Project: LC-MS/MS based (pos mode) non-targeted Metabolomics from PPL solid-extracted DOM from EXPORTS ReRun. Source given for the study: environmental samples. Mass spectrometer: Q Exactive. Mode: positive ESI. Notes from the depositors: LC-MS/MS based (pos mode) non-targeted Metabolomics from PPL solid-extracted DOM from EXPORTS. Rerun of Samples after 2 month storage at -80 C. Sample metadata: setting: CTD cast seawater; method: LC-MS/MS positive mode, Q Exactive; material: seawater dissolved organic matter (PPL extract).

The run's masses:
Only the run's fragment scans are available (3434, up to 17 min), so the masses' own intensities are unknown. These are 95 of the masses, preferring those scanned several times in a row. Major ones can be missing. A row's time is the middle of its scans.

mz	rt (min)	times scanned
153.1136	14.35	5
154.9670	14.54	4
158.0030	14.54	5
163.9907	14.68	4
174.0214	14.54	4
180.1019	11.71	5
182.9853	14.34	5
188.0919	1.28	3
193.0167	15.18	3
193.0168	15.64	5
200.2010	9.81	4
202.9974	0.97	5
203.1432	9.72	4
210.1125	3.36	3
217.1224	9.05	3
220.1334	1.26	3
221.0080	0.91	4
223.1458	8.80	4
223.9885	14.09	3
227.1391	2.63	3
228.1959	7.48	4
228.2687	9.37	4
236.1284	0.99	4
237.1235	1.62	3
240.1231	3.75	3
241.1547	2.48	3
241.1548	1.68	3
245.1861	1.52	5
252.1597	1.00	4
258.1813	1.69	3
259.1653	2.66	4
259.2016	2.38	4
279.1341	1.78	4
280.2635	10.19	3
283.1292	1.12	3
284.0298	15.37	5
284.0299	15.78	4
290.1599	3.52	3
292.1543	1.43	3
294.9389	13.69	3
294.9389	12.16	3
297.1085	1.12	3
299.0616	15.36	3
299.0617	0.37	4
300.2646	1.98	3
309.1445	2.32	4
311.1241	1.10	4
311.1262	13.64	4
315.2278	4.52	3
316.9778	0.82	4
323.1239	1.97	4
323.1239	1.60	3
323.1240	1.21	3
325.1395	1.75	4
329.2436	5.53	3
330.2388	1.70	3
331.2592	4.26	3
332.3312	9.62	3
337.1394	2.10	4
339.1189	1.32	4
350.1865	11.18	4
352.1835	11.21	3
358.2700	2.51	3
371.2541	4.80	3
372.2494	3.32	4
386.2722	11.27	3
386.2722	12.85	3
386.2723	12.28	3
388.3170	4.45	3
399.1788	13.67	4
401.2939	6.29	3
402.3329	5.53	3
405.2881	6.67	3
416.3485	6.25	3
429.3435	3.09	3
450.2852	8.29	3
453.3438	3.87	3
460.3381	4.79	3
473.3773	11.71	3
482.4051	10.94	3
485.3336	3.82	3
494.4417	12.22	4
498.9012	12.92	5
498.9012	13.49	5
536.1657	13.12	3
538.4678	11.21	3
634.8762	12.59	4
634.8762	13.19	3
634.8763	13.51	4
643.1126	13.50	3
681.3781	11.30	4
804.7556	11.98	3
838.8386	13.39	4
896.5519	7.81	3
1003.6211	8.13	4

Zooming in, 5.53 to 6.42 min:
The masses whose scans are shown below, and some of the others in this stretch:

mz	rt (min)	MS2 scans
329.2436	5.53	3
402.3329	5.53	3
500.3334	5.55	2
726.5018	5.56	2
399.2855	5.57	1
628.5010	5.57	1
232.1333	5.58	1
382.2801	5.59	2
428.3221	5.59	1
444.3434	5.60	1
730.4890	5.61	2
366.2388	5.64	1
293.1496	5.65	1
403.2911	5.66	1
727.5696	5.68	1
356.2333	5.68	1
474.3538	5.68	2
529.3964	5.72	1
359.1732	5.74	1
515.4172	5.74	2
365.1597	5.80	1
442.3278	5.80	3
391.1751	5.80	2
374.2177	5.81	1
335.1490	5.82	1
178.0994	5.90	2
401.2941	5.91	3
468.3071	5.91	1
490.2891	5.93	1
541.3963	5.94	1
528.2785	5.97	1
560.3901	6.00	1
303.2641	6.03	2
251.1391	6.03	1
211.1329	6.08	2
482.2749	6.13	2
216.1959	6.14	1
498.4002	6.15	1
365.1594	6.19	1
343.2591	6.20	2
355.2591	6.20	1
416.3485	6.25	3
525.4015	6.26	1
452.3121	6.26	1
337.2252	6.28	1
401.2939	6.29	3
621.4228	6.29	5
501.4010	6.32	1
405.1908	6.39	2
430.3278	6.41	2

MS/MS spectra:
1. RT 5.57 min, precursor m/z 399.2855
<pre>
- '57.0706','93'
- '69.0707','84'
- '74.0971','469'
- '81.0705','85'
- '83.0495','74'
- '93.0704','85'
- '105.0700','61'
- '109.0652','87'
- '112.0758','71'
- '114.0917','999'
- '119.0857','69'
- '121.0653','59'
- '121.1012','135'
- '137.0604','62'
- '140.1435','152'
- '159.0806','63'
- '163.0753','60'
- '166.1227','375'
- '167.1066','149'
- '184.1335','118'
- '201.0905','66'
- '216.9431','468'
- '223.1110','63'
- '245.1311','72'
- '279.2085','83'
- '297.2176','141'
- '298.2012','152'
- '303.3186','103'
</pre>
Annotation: Tentative composition C21H39N2O5+. Estimated probability 0.57.
Peak formulas, by exact mass: 298.2012: C16H28NO4+ (C5H11NO lost); 297.2176: C16H29N2O3+ (C5H10O2 lost); 279.2085: C16H27N2O2+ (C5H12O3 lost); 184.1335: C10H18NO2+; 167.1066: C10H15O2+; 166.1227: C10H16NO+; 163.0753: C10H11O2+; 159.0806: C11H11O+; 140.1435: C9H18N+; 137.0604: C8H9O2+; 121.1012: C9H13+; 121.0653: C8H9O+; 119.0857: C9H11+; 114.0917: C6H12NO+; 112.0758: C6H10NO+; 109.0652: C7H9O+; 105.0700: C8H9+; 93.0704: C7H9+; 83.0495: C5H7O+; 81.0705: C6H9+; 74.0971: C4H12N+; 69.0707: C5H9+; 57.0706: C4H9+

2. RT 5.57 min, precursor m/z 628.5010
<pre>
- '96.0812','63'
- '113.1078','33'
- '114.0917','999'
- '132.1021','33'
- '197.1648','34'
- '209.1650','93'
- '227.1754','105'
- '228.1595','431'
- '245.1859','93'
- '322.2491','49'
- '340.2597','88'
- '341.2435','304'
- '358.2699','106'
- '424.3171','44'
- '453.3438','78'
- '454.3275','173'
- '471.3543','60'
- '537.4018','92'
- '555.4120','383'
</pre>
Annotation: Low-mass fragments fit 114.0917 C6H12NO+, 96.0812 C6H10N+. No confident formula. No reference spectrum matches.

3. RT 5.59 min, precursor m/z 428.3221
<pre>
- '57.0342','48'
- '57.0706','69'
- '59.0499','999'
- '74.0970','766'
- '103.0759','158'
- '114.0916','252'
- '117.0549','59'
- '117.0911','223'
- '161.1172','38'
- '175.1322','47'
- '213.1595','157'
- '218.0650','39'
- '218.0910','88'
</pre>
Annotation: Tentative composition C20H46NO8+. Estimated probability 0.75.
Peak formulas, by exact mass: 117.0911: C6H13O2+; 117.0549: C5H9O3+; 103.0759: C5H11O2+; 59.0499: C3H7O+; 57.0706: C4H9+; 57.0342: C3H5O+

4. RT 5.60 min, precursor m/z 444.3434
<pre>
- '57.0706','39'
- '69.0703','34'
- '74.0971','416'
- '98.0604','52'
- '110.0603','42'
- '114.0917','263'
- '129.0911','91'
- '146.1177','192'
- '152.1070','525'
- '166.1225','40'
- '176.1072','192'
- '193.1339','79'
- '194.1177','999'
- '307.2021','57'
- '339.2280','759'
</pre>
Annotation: Low-mass fragments fit 152.1070 C9H14NO+, 146.1177 C7H16NO2+, 129.0911 C7H13O2+, 114.0917 C6H12NO+, 98.0604 C5H8NO+, 74.0971 C4H12N+. Tentative formulas, best first: C23H46N3O5+ 0.48. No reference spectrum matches.

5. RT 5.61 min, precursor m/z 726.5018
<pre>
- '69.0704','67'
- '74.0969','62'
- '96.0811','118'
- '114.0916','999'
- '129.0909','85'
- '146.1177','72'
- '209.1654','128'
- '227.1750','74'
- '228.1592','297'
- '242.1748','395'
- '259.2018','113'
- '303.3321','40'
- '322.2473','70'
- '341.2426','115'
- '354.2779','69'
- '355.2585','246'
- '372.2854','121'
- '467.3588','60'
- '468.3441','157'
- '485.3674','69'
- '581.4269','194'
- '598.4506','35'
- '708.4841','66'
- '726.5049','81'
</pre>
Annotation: Tentative composition C37H68N5O9+. Estimated probability 0.64.
Peak formulas, by exact mass: 726.5049: precursor; 468.3441: C25H46N3O5+; 467.3588: C24H51O8+; 355.2585: C17H33N5O3+•; 341.2426: C16H31N5O3+•; 259.2018: C13H27N2O3+; 228.1592: C12H22NO3+; 209.1654: C12H21N2O+; 146.1177: C7H16NO2+; 129.0909: C7H13O2+; 114.0916: C6H12NO+; 96.0811: C6H10N+; 74.0969: C4H12N+; 69.0704: C5H9+

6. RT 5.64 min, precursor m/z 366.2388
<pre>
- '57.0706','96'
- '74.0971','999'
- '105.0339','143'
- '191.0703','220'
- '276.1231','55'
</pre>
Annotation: Tentative composition C19H32N3O4+. This ion alone may not settle the call. Estimated probability 0.64.
Peak formulas, by exact mass: 191.0703: C11H11O3+ (C8H21N3O lost); 105.0339: C7H5O+; 74.0971: C4H12N+; 57.0706: C4H9+

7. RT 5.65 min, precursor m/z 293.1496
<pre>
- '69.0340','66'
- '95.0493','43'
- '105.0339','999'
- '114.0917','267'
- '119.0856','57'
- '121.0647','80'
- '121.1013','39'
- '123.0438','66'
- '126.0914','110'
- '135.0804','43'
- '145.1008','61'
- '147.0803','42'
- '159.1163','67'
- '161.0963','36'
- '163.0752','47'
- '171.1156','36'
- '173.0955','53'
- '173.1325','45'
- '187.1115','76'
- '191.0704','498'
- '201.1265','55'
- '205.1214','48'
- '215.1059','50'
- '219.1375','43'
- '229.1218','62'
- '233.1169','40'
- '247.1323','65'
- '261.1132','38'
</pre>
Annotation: Tentative composition C15H21N2O4+. This ion alone may not settle the call. Estimated probability 0.52.
Peak formulas, by exact mass: 191.0704: C11H11O3+ (C4H10N2O lost); 187.1115: C13H15O+ (C2H6N2O3 lost); 173.1325: C13H17+ (C2H4N2O4 lost); 163.0752: C10H11O2+ (C5H10N2O2 lost); 159.1163: C12H15+ (C3H6N2O4 lost); 147.0803: C10H11O+ (C5H10N2O3 lost); 145.1008: C11H13+ (C4H8N2O4 lost); 135.0804: C9H11O+ (C6H10N2O3 lost); 126.0914: C7H12NO+ (C8H9NO3 lost); 123.0438: C7H7O2+ (C8H14N2O2 lost); 121.0647: C8H9O+ (C7H12N2O3 lost); 119.0856: C9H11+ (C6H10N2O4 lost); 114.0917: C6H12NO+ (C9H9NO3 lost); 105.0339: C7H5O+ (C8H16N2O3 lost); 95.0493: C6H7O+ (C9H14N2O3 lost); 69.0340: C4H5O+

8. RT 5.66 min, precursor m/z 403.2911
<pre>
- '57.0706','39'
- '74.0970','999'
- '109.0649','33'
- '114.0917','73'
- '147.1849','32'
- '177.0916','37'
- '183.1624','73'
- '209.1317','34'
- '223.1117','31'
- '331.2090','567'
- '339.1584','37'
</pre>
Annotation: Low-mass fragments fit 114.0917 C6H12NO+, 74.0970 C4H12N+. No confident formula. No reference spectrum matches.

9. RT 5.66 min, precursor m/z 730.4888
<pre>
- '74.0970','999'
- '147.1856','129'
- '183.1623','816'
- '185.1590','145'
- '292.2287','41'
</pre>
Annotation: Tentative formulas, best first: C42H68NO9+ 0.64. If right, neutral C42H67NO9, [M+H]+. If C42H68NO9+: fragment formulas: 292.2287 C18H30NO2+, 74.0970 C4H12N+. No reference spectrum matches.

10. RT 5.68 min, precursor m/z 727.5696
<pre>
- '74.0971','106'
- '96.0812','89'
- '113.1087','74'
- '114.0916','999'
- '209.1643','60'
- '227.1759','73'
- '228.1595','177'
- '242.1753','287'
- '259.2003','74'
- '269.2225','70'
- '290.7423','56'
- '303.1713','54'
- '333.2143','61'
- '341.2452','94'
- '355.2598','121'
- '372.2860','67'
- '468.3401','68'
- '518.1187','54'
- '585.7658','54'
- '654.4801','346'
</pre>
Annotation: Low-mass fragments fit 114.0916 C6H12NO+, 96.0812 C6H10N+, 74.0971 C4H12N+. No confident formula. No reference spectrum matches.

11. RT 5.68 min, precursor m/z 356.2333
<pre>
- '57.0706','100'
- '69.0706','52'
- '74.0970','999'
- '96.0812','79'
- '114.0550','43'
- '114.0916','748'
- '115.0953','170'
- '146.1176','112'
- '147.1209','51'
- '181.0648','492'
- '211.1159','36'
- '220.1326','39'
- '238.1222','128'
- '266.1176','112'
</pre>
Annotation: Tentative formulas, best first: C21H30N3O2+ 0.70. If right, neutral C21H29N3O2, [M+H]+. If C21H30N3O2+: fragments: 181.0648 C13H9O+, 146.1176 C7H16NO2+, 114.0916 C6H12NO+, 114.0550 C5H8NO2+, 96.0812 C6H10N+, 74.0970 C4H12N+, 69.0706 C5H9+, 57.0706 C4H9+. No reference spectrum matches.

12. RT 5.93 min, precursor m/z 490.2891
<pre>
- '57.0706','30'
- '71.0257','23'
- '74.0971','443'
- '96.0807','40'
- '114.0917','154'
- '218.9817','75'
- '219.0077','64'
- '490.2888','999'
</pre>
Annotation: Likely formula C24H41N3O6 ([M+Na]+, ion C24H41N3NaO6+). This ion alone may not settle the call. Estimated probability 0.77.
Peak formulas, by exact mass: 490.2888: precursor; 114.0917: C6H12NO+; 96.0807: C6H10N+; 74.0971: C4H12N+; 57.0706: C4H9+

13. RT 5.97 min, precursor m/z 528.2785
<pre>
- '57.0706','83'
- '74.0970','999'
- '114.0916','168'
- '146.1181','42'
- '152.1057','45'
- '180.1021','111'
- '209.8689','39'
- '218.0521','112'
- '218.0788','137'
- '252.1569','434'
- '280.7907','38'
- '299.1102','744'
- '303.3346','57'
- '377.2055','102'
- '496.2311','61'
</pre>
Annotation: Low-mass fragments fit 114.0916 C6H12NO+, 74.0970 C4H12N+. No confident formula. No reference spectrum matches.

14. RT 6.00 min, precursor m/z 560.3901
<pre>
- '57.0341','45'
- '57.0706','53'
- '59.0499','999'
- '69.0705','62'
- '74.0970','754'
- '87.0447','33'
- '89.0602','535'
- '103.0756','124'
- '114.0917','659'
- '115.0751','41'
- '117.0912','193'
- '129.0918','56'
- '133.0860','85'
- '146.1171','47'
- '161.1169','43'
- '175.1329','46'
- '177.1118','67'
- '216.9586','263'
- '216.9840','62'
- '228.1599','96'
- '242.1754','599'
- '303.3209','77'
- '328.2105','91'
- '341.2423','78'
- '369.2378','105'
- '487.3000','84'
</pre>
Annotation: Low-mass fragments fit 133.0860 C6H13O3+, 129.0918 C7H13O2+, 117.0912 C6H13O2+, 114.0917 C6H12NO+, 103.0756 C5H11O2+, 89.0602 C4H9O2+, 74.0970 C4H12N+, 69.0705 C5H9+. Often a marker: 89.0602 (polyethylene glycol unit); isomers are possible. No confident formula. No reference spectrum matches.

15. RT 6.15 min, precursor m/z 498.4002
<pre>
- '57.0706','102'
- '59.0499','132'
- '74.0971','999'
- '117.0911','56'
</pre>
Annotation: Low-mass fragments fit 117.0911 C6H13O2+, 74.0971 C4H12N+. No confident formula. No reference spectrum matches.

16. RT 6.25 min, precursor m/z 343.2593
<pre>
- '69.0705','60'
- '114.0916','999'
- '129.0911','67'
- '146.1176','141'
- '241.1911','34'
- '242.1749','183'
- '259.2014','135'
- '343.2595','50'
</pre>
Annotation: Likely formula C18H34N2O4 ([M+H]+, ion C18H35N2O4+). Estimated probability 0.99. Class: Fatty Acyls.
Peak formulas, by exact mass: 343.2595: precursor; 259.2014: C13H27N2O3+ (C5H8O lost); 242.1749: C13H24NO3+ (C5H11NO lost); 146.1176: C7H16NO2+ (C11H19NO2 lost); 129.0911: C7H13O2+; 114.0916: C6H12NO+; 69.0705: C5H9+

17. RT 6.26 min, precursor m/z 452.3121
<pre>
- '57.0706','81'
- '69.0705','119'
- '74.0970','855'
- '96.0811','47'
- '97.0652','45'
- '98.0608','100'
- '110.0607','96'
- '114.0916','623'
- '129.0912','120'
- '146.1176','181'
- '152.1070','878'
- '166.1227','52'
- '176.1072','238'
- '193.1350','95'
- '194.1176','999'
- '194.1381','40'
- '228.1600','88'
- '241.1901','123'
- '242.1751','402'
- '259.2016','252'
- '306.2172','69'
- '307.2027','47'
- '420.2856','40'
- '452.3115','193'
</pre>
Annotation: Ion formula C24H42N3O5+; adduct and structure open. Estimated probability 0.99.
Peak formulas, by exact mass: 452.3115: precursor; 420.2856: C23H38N3O4+ (CH4O lost); 307.2027: C17H27N2O3+ (C7H15NO2 lost); 259.2016: C13H27N2O3+ (C11H15NO2 lost); 242.1751: C13H24NO3+; 228.1600: C12H22NO3+; 194.1176: C11H16NO2+; 193.1350: C11H17N2O+; 176.1072: C11H14NO+; 166.1227: C10H16NO+; 152.1070: C9H14NO+; 146.1176: C7H16NO2+; 129.0912: C7H13O2+; 114.0916: C6H12NO+; 110.0607: C6H8NO+; 98.0608: C5H8NO+; 97.0652: C6H9O+; 96.0811: C6H10N+; 74.0970: C4H12N+; 69.0705: C5H9+; 57.0706: C4H9+

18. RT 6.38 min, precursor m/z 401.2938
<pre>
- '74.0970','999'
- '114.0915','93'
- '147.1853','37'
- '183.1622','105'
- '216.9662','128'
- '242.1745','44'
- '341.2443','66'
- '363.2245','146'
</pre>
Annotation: Low-mass fragments fit 114.0915 C6H12NO+, 74.0970 C4H12N+. No confident formula. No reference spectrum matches.

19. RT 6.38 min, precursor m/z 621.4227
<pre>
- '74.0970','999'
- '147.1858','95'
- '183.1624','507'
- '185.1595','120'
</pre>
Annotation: Low-mass fragments fit 74.0970 C4H12N+. Tentative formulas, best first: C33H57N4O7+ 0.11. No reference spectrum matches.

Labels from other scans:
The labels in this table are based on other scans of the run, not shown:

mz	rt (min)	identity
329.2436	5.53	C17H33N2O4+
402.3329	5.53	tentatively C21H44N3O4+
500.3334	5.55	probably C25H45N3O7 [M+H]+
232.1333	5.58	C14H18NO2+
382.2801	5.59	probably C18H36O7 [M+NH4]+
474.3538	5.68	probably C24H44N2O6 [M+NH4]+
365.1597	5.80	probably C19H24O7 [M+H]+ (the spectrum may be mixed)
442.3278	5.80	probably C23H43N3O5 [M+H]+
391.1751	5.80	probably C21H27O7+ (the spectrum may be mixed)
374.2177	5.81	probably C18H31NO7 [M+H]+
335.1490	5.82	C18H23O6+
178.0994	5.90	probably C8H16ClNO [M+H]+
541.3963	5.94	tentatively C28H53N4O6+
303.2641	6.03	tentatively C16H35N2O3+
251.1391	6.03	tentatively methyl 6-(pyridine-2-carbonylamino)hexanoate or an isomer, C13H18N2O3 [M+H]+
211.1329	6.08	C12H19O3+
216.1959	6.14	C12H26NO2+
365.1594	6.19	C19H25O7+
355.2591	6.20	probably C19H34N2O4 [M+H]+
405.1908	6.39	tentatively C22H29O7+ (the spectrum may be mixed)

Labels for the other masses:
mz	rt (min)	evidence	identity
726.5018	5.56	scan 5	tentatively C37H68N5O9+
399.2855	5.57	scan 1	tentatively C21H39N2O5+
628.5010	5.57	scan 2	not assigned
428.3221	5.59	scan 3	tentatively C20H46NO8+
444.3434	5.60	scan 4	not assigned
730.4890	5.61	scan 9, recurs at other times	not assigned (perhaps background, or a peak's tail)
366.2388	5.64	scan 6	tentatively C19H32N3O4+
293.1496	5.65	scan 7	tentatively C15H21N2O4+
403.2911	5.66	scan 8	not assigned
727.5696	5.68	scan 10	not assigned
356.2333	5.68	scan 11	not assigned
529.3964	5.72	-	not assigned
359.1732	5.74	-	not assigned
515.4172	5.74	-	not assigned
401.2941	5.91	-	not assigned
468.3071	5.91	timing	probably [M+H]+ of the molecule that gives 490.2891 (C24H41N3O6)
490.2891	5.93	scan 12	probably C24H41N3O6 [M+Na]+
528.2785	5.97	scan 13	not assigned
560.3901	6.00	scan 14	not assigned
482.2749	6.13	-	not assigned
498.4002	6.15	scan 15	not assigned
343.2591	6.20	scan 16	probably C18H34N2O4 [M+H]+
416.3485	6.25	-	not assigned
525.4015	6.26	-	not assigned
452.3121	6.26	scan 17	C24H42N3O5+
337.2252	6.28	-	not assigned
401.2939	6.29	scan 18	not assigned
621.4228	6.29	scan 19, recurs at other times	not assigned (perhaps background, or a peak's tail)
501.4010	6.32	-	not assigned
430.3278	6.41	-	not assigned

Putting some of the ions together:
- At 5.93 min, 2 masses probably come from one molecule, C24H41N3O6: 490.2891 [M+Na]+ and 468.3071 [M+H]+.